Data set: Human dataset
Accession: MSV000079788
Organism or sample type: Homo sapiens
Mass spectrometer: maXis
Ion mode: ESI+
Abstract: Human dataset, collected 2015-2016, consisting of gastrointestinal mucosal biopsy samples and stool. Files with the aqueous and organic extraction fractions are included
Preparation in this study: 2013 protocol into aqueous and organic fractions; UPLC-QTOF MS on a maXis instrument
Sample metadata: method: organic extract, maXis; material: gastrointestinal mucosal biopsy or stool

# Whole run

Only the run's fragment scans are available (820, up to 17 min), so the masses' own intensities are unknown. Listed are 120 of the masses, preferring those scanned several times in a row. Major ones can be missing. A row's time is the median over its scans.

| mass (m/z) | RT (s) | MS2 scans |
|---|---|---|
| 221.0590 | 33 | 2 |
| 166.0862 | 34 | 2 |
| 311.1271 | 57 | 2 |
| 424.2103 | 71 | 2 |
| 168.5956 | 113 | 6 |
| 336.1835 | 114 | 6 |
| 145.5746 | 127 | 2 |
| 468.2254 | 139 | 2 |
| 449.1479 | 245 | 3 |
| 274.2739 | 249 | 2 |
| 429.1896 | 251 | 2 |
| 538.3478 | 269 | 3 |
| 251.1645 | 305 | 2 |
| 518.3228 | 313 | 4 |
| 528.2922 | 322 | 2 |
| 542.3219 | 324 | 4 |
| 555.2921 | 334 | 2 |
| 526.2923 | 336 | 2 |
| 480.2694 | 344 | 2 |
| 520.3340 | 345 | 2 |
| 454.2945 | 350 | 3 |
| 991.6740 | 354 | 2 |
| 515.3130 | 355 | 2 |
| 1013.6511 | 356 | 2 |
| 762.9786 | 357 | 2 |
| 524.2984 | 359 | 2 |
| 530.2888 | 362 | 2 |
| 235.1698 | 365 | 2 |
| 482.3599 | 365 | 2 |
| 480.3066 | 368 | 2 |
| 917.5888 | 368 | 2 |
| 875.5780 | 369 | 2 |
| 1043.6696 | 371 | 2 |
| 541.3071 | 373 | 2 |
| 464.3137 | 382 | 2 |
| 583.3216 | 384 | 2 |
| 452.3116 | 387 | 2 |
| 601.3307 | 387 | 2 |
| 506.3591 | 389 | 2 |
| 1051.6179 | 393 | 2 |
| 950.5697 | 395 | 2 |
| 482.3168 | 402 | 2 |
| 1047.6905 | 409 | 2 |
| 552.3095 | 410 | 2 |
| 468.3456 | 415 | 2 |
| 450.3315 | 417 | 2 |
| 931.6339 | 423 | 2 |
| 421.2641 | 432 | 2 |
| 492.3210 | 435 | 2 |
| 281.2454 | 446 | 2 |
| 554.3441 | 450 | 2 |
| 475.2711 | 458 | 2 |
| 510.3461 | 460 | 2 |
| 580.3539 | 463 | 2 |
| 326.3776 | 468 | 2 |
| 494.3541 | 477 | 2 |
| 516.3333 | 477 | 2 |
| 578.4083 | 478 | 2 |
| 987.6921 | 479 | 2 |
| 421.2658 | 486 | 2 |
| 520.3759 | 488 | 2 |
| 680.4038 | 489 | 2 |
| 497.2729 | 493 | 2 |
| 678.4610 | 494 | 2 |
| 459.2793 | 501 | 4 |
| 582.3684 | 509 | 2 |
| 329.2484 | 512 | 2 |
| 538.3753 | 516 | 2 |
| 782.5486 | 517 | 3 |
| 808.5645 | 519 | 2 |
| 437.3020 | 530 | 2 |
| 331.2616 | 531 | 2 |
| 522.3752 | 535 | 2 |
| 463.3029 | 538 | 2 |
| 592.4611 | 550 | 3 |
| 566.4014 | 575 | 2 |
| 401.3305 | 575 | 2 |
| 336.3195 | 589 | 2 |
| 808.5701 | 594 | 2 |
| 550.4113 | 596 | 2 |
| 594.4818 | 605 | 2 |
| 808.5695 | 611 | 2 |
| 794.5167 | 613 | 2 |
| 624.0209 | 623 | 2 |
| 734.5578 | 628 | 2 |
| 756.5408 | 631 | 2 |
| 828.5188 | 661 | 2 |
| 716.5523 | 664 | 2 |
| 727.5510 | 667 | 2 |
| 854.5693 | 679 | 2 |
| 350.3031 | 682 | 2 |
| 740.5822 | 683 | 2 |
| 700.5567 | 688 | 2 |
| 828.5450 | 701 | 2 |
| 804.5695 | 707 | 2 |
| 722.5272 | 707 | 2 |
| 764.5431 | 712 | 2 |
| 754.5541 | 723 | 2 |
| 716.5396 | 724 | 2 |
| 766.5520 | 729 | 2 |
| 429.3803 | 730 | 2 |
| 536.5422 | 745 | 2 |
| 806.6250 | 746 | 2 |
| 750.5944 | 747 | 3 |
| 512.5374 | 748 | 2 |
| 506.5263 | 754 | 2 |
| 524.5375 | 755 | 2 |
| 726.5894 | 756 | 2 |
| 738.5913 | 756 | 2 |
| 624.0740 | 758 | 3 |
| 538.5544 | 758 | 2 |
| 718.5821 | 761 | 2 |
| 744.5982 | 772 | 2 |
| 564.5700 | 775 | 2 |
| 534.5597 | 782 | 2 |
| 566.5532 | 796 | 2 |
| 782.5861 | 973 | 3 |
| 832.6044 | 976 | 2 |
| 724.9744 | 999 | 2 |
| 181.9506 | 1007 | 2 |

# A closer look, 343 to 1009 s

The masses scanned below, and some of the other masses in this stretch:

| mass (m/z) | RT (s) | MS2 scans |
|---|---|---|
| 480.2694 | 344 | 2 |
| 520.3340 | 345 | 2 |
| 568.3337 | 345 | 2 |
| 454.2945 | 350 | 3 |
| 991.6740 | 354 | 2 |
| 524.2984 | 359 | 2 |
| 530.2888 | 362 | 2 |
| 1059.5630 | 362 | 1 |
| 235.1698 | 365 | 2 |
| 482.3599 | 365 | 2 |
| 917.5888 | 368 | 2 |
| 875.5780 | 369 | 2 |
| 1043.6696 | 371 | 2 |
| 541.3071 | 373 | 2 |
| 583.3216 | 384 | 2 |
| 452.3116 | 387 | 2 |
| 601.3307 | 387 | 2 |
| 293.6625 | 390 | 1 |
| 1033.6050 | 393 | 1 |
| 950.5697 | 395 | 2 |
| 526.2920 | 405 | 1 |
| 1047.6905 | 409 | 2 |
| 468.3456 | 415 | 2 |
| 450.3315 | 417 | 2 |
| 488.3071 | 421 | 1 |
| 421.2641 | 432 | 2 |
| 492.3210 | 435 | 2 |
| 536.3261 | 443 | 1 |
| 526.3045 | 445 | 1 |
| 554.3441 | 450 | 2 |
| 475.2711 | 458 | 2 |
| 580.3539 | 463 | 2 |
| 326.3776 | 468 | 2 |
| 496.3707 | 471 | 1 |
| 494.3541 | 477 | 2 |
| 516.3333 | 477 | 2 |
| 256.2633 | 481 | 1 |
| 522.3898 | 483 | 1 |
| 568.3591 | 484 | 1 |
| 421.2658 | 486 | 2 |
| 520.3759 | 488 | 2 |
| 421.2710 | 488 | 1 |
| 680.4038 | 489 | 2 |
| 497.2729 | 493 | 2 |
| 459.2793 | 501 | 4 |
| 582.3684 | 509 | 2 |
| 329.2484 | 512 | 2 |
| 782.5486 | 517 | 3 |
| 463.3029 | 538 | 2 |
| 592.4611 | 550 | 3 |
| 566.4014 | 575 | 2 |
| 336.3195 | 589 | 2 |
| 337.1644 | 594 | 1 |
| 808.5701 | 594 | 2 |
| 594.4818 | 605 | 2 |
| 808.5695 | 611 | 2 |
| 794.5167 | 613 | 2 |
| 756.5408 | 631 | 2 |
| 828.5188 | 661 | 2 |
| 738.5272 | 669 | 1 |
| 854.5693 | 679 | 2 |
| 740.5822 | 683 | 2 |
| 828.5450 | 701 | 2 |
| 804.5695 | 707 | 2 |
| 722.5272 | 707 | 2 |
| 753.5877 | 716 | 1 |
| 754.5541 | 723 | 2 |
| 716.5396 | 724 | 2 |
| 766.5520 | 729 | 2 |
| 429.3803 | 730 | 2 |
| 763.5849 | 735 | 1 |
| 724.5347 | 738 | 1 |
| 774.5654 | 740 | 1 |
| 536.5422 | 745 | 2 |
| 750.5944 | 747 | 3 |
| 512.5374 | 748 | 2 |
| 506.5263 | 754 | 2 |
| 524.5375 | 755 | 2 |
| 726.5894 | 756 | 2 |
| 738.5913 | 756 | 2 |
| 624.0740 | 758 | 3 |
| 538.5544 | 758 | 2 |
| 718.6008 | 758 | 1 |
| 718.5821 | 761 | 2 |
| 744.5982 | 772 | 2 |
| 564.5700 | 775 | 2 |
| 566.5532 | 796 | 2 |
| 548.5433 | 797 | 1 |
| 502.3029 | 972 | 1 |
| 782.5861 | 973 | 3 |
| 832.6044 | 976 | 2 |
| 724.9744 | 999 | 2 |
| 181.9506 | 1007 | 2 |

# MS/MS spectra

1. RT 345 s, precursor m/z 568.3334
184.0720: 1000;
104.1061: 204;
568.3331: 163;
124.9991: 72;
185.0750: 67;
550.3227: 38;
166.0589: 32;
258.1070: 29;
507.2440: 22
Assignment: Likely the lipid LPC 22:6 (C30H50NO7P, [M+H]+).
Annotated peaks:
  m/z 568.3331 precursor
  m/z 124.9991 C2H6O4P+
  m/z 104.1061 C5H14NO+

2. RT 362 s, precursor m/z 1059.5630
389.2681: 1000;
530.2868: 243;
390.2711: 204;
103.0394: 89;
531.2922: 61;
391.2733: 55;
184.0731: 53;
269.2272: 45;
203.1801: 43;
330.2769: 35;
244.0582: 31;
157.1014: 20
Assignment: Ion formula probably C52H89N2O16P2+.
Annotated peaks:
  m/z 203.1801 C15H23+
  m/z 103.0394 C4H7O3+

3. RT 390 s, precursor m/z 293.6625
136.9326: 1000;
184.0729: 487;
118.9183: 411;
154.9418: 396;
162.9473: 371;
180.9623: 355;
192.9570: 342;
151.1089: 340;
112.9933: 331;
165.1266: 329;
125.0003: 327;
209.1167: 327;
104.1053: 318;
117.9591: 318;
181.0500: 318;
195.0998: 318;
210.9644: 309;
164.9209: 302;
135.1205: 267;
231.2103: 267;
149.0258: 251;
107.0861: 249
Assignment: Not annotated.

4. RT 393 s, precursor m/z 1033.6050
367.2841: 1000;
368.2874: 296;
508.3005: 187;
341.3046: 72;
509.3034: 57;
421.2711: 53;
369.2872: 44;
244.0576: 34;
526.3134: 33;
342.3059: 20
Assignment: Ion formula probably C48H95N2O17P2+. This ion alone may not settle the call.
Annotated peaks:
  m/z 367.2841 C22H39O4+
  m/z 341.3046 C21H41O3+

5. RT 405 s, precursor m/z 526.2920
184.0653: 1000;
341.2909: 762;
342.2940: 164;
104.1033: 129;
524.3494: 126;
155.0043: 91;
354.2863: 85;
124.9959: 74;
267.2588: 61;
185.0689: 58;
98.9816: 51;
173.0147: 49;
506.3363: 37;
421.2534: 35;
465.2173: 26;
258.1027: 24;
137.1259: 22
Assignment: Likely the lipid LPE 22:6 (C27H44NO7P, [M+H]+). A better scan would help confirm this.

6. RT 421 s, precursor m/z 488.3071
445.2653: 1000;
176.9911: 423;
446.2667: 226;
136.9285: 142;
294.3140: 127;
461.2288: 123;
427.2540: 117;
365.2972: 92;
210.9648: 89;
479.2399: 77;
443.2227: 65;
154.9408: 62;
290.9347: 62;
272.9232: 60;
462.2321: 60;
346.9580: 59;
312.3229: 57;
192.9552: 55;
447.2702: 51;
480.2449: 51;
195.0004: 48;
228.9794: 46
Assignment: Ion formula C23H48NNaO6P+; adduct and structure open. A better scan would help confirm this.

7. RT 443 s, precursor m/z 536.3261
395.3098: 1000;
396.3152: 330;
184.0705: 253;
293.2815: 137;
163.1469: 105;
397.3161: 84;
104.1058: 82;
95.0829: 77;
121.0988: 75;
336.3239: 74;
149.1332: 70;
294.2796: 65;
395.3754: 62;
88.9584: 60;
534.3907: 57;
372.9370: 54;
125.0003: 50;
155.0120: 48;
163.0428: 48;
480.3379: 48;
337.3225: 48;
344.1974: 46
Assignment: Losses from the precursor: C2H8NO4P to 395.3098. Low-mass fragments fit 149.1332 C11H17+, 104.1058 C5H14NO+.

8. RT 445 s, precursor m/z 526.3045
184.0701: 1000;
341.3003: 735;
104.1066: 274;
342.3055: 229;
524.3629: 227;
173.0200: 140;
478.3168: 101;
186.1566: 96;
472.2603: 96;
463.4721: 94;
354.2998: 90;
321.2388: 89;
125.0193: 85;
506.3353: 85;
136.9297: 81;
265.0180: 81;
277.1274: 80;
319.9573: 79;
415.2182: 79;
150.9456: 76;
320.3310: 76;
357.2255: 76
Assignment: Low-mass fragments fit 104.1066 C5H14NO+. Possible markers: 104.1066 (choline).

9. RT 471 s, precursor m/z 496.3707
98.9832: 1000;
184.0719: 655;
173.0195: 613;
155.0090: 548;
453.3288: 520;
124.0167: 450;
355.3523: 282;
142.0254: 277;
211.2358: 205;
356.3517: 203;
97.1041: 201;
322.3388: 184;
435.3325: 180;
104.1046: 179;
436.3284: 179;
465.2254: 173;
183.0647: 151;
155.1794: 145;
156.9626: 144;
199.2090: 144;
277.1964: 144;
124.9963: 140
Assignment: Losses from the precursor: C2H8NO4P to 355.3523. Low-mass fragments fit 155.1794 C11H23+.

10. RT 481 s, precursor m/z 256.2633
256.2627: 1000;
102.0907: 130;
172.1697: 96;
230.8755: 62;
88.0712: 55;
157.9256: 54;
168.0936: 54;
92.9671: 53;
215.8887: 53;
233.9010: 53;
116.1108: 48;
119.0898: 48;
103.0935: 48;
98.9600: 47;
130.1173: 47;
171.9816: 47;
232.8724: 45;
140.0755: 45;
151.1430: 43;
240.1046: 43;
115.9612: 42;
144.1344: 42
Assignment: Ion formula probably C16H34NO+.

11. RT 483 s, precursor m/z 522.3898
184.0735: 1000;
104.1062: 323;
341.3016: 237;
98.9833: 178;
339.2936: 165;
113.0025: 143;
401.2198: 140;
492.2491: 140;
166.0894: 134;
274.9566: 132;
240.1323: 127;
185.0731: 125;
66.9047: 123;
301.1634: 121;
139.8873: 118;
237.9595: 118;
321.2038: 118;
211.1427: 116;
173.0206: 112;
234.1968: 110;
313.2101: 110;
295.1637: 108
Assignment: Ion formula probably C27H57NO6P+.
Annotated peaks:
  m/z 339.2936 C24H37N+•
  m/z 173.0206 C3H10O6P+
  m/z 104.1062 C5H14NO+
  m/z 98.9833 H4O4P+

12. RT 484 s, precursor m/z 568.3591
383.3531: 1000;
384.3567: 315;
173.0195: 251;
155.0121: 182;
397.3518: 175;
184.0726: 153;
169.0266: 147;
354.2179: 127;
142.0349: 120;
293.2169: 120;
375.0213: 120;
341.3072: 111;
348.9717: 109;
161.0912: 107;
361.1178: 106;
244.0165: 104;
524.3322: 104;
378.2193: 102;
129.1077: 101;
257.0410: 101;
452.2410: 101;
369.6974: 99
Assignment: A weak lead: PS O-21:0, C27H54NO9P, [M+H]+.
Annotated peaks:
  m/z 524.3322 C25H51NO8P+ loss of C2H4O
  m/z 452.2410 C20H39NO8P+
  m/z 383.3531 C24H47O3+
  m/z 257.0410 C7H14O8P+
  m/z 169.0266 C4H10O5P+
  m/z 142.0349 C2H8NO6+

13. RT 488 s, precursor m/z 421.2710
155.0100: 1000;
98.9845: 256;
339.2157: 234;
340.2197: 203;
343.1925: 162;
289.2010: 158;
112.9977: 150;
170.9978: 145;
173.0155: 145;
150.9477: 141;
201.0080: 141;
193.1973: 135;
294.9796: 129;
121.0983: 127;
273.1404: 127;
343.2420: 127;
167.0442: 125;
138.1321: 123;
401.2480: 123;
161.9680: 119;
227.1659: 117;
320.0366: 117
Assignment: Ion formula probably C21H42O6P+. Much of the strong signal is not assigned to this ion.

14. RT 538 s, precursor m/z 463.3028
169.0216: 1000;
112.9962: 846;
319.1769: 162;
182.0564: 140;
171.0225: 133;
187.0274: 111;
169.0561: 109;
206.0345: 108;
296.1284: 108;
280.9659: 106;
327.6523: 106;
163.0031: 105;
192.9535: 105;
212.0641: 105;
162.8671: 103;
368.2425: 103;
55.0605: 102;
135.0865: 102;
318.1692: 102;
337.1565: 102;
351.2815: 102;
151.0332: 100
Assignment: Not annotated.

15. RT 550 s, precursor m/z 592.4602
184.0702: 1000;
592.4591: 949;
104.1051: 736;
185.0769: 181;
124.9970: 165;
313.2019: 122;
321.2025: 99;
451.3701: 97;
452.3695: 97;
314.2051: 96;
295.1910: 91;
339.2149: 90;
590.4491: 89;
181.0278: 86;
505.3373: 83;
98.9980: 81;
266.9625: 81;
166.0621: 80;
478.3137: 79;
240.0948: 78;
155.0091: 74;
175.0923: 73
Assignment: Unassigned.

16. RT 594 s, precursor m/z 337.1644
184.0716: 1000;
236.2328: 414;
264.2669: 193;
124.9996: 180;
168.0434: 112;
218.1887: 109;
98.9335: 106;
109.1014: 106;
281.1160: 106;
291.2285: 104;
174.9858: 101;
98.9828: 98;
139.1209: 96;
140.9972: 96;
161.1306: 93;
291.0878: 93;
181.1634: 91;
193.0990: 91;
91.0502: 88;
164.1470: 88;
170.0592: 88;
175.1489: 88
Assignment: Low-mass fragments fit 109.1014 C8H13+.

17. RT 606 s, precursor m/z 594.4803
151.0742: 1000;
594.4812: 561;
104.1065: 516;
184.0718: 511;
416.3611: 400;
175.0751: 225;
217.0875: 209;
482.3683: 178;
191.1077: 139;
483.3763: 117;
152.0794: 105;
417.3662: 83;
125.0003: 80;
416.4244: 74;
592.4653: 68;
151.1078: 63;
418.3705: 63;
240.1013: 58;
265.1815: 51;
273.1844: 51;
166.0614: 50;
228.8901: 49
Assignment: A weak lead: LPC O-24:0, C32H68NO6P, [M+H]+. A better scan would help confirm this.
Annotated peaks:
  m/z 594.4812 precursor
  m/z 416.4244 C29H54N+
  m/z 273.1844 C18H25O2+
  m/z 191.1077 C12H15O2+
  m/z 175.0751 C11H11O2+
  m/z 166.0614 C5H13NO3P+
  m/z 151.0742 C9H11O2+
  m/z 125.0003 C2H6O4P+
  m/z 104.1065 C5H14NO+

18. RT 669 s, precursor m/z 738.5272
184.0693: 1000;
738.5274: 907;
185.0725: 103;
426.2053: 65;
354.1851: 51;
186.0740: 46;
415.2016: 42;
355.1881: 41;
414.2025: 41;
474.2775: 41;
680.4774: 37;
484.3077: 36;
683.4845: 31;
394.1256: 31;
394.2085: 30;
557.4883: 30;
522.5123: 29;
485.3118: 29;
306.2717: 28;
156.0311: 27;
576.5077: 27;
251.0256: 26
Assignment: Ion formula probably C40H77KNO8+. This ion alone may not settle the call.

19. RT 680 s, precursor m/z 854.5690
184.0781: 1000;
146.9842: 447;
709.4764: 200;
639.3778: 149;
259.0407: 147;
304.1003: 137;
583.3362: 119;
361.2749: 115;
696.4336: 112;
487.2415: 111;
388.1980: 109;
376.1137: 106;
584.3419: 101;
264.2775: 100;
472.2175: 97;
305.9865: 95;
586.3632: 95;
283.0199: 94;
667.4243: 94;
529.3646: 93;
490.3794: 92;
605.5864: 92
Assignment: Ion formula probably C50H81NO8P+. Class: Glycerophospholipids.
Annotated peaks:
  m/z 696.4336 C41H63NO6P+
  m/z 639.3778 C38H56O6P+
  m/z 586.3632 C34H53NO5P+
  m/z 583.3362 C31H52O8P+
  m/z 361.2749 C23H37O3+
  m/z 146.9842 C4H4O4P+

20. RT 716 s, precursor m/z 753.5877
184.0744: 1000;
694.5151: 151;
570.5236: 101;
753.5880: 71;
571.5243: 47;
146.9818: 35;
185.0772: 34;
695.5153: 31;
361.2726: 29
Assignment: Ion formula probably C41H83N2NaO6P+. Class: Sphingolipids.
Annotated peaks:
  m/z 753.5880 precursor
  m/z 694.5151 C38H74NNaO6P+ loss of C3H9N

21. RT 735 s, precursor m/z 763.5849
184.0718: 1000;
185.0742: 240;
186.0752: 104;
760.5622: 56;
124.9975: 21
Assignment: Ion formula probably C41H82N2O8P+.

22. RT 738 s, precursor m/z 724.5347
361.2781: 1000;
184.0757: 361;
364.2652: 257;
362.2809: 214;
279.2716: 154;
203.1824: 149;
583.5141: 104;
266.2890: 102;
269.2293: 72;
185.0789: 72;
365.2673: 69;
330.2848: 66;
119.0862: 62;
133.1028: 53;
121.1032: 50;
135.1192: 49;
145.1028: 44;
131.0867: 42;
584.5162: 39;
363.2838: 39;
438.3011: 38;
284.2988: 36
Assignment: Losses from the precursor: C2H8NO4P to 583.5141. Low-mass fragments fit 119.0862 C9H11+.

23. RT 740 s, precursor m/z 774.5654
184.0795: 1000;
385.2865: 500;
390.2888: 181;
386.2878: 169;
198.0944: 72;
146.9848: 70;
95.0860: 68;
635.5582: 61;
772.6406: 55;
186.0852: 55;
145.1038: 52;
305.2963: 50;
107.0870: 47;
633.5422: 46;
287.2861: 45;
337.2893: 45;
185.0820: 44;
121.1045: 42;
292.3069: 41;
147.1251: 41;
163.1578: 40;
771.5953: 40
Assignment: Ion formula probably C42H81NO9P+. A better scan would help confirm this. Much of the strong signal is not assigned to this ion.

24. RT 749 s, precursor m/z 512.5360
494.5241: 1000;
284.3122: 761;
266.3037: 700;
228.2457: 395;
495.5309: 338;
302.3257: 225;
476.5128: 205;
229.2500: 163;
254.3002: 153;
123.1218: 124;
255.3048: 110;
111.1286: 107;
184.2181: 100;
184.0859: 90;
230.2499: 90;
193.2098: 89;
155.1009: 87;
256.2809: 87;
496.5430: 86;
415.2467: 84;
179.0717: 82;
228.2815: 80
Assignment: Ion formula probably C33H70NO2+. A better scan would help confirm this. Much of the strong signal is not assigned to this ion.

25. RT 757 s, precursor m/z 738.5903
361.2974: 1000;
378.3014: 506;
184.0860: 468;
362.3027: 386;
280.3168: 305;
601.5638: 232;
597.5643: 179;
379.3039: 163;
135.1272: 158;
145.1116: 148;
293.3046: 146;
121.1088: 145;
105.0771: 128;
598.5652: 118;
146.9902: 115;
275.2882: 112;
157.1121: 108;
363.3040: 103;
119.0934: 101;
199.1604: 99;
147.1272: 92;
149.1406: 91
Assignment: Low-mass fragments fit 149.1406 C5H17N4O+.

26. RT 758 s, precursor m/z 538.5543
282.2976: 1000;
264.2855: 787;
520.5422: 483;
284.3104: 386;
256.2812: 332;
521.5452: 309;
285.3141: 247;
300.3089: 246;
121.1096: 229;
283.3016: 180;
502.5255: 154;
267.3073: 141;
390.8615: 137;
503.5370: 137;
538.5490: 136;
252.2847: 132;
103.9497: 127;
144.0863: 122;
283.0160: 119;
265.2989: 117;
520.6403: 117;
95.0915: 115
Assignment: Ion formula probably C35H72NO2+. Much of the strong signal is not assigned to this ion.

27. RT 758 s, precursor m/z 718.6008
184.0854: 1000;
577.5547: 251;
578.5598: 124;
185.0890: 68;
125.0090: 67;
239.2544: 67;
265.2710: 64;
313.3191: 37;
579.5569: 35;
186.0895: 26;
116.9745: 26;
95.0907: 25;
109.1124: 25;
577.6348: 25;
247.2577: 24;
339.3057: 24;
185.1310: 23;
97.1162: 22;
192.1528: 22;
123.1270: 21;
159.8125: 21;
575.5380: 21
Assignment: Ion formula probably C44H80NO6+. A better scan would help confirm this. Much of the strong signal is not assigned to this ion.

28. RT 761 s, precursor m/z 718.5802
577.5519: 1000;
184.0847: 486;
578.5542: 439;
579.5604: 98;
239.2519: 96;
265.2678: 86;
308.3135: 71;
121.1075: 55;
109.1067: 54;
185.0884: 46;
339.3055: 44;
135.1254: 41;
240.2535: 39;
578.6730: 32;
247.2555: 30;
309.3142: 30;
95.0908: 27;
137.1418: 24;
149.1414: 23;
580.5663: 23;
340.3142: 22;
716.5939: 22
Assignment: Ion formula probably C40H80NO9+. A better scan would help confirm this.
Annotated peaks:
  m/z 577.5519 C38H73O3+
  m/z 339.3055 C25H39+

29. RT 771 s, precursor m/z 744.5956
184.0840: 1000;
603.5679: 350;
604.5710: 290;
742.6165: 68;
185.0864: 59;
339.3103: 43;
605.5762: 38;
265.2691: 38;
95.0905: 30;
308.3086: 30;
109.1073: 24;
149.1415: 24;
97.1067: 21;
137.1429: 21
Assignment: Ion formula probably C42H83NO7P+. A better scan would help confirm this. Much of the strong signal is not assigned to this ion.

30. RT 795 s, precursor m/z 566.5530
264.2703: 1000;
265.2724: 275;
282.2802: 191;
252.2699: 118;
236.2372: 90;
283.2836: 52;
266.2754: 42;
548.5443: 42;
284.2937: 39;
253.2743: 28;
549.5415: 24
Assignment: Fragments are those of a ceramide. Mass fits Cer 18:1;O2/18:0, C36H71NO3, as [M+H]+. Double-bond positions are not determined.
Annotated peaks:
  m/z 282.2802 C18H36NO+
  m/z 264.2703 C18H34N+
  m/z 252.2699 C17H34N+
  m/z 236.2372 C16H30N+

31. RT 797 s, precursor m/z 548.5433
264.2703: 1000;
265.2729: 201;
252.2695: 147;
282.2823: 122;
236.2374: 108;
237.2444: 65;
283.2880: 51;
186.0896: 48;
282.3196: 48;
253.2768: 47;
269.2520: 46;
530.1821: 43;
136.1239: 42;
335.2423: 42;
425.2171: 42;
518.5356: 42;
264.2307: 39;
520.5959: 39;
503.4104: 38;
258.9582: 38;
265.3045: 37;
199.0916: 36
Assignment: Elutes with scan 30, and together they fit one molecule, C36H71NO3, as [M+H]+ there and [M+H-H2O]+ here. That would make the ion C36H70NO2+.
Annotated peaks:
  m/z 264.2703 C18H34N+
  m/z 252.2695 C17H34N+
  m/z 236.2374 C16H30N+

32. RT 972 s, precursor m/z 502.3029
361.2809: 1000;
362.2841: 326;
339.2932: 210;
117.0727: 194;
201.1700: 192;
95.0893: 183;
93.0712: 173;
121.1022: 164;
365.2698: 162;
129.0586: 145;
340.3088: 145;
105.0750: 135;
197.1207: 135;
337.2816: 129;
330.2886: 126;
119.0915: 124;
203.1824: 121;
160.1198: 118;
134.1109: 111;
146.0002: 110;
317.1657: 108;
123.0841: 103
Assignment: Low-mass fragments fit 121.1022 C9H13+.

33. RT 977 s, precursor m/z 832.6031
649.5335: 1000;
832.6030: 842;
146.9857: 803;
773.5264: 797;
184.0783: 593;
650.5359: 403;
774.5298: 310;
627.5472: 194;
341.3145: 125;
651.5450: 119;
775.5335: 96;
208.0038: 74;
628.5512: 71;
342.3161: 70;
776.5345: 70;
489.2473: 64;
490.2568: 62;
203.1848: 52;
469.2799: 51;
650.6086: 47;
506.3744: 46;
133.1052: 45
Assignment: Ion formula probably C52H82NO7+. The call may need more than this one scan.

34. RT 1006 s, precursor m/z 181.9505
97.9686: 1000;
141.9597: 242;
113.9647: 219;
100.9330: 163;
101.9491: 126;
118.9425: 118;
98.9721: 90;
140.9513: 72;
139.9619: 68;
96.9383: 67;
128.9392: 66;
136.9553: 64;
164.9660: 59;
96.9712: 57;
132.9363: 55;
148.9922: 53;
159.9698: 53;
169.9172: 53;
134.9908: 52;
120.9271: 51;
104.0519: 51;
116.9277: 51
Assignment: Reads as inorganic or metal-containing ion.

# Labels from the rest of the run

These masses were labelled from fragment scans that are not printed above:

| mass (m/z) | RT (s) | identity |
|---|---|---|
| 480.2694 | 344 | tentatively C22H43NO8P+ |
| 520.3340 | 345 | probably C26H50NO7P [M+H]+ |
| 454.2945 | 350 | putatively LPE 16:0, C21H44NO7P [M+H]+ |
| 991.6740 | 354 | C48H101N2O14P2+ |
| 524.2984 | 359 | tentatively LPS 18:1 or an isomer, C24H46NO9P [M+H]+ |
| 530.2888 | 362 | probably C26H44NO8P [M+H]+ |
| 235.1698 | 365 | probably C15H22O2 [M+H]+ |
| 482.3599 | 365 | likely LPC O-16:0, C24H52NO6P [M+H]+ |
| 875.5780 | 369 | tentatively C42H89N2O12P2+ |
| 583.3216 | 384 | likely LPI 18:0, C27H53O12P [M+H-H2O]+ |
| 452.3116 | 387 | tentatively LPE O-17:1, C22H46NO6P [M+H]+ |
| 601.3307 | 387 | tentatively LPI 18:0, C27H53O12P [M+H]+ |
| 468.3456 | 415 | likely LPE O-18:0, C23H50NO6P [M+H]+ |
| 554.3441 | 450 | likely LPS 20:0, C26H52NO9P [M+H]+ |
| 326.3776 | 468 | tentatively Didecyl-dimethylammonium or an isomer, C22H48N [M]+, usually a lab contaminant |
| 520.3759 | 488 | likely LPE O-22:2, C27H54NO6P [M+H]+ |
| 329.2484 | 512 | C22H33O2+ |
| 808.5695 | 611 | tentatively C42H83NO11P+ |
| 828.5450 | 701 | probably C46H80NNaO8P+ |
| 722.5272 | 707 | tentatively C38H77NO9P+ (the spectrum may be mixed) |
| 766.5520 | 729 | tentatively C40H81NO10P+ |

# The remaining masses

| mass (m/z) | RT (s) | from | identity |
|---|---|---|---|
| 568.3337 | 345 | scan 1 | likely LPC 22:6, C30H50NO7P [M+H]+ |
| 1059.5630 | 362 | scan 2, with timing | probably [2M+H]+ of the molecule that gives 530.2888 (C26H44NO8P) |
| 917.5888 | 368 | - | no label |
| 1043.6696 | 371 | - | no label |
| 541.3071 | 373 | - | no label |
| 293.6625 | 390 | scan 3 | no label |
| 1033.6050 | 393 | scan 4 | tentatively C48H95N2O17P2+ |
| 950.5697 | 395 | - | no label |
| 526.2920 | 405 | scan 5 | likely LPE 22:6, C27H44NO7P [M+H]+ |
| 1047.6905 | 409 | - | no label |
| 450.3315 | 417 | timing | probably [M+H-H2O]+ of the molecule that gives 468.3456 (likely LPE O-18:0) |
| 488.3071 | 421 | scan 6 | probably C23H48NNaO6P+ |
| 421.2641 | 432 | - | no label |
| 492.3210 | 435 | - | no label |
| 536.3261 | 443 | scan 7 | no label |
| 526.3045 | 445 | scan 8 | no label |
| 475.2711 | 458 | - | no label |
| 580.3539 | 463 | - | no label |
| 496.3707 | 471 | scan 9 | no label |
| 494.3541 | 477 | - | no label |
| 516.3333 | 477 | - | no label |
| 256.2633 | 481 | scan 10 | tentatively C16H34NO+ |
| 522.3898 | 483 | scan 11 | tentatively C27H57NO6P+ |
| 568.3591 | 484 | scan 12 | tentatively PS O-21:0, C27H54NO9P [M+H]+ |
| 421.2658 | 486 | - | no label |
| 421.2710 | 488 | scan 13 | tentatively C21H42O6P+ (the spectrum may be mixed) |
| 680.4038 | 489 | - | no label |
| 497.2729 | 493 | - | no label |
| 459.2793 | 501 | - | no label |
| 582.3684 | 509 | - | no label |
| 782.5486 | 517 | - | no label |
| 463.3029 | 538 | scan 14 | no label |
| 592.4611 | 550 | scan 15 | no label |
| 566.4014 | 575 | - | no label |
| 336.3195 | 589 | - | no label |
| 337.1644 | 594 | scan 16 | no label |
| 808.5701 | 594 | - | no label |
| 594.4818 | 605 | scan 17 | tentatively LPC O-24:0, C32H68NO6P [M+H]+ |
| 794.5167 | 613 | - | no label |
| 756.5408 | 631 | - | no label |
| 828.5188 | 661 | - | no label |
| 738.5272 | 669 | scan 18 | tentatively C40H77KNO8+ |
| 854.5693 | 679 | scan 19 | tentatively C50H81NO8P+ |
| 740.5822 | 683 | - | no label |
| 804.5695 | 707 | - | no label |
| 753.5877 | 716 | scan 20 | tentatively C41H83N2NaO6P+ |
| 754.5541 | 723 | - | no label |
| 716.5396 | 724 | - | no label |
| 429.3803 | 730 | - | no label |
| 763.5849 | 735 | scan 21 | perhaps an isotope peak of C41H82N2O8P+ |
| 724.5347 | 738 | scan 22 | no label |
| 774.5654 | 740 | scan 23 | tentatively C42H81NO9P+ (the spectrum may be mixed) |
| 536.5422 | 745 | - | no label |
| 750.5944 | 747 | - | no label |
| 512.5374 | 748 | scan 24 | tentatively C33H70NO2+ (the spectrum may be mixed) |
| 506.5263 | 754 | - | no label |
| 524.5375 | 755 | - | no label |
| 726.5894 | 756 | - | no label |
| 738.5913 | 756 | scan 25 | no label |
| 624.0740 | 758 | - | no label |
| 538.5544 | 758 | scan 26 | tentatively C35H72NO2+ (the spectrum may be mixed) |
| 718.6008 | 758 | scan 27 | tentatively C44H80NO6+ (the spectrum may be mixed) |
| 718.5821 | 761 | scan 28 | tentatively C40H80NO9+ |
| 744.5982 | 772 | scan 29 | tentatively C42H83NO7P+ (the spectrum may be mixed) |
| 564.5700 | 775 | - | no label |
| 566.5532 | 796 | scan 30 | Cer 18:1;O2/18:0, C36H71NO3 [M+H]+ |
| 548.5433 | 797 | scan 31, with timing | probably [M+H-H2O]+ of the molecule that gives 566.5532 (Cer 18:1;O2/18:0) |
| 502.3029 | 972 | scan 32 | no label |
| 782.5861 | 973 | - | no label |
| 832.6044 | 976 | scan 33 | tentatively C52H82NO7+ |
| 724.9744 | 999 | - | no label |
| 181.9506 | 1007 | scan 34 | probably an inorganic or metal-containing ion |

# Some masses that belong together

- At 362 s, 2 masses probably come from one molecule, C26H44NO8P: 530.2888 [M+H]+ and 1059.5630 [2M+H]+.
- At 415 s, 2 masses probably come from one molecule, likely LPE O-18:0 (C23H50NO6P): 468.3456 [M+H]+ and 450.3315 [M+H-H2O]+.
- At 796 s, 2 masses probably come from one molecule, Cer 18:1;O2/18:0 (C36H71NO3): 566.5532 [M+H]+ and 548.5433 [M+H-H2O]+.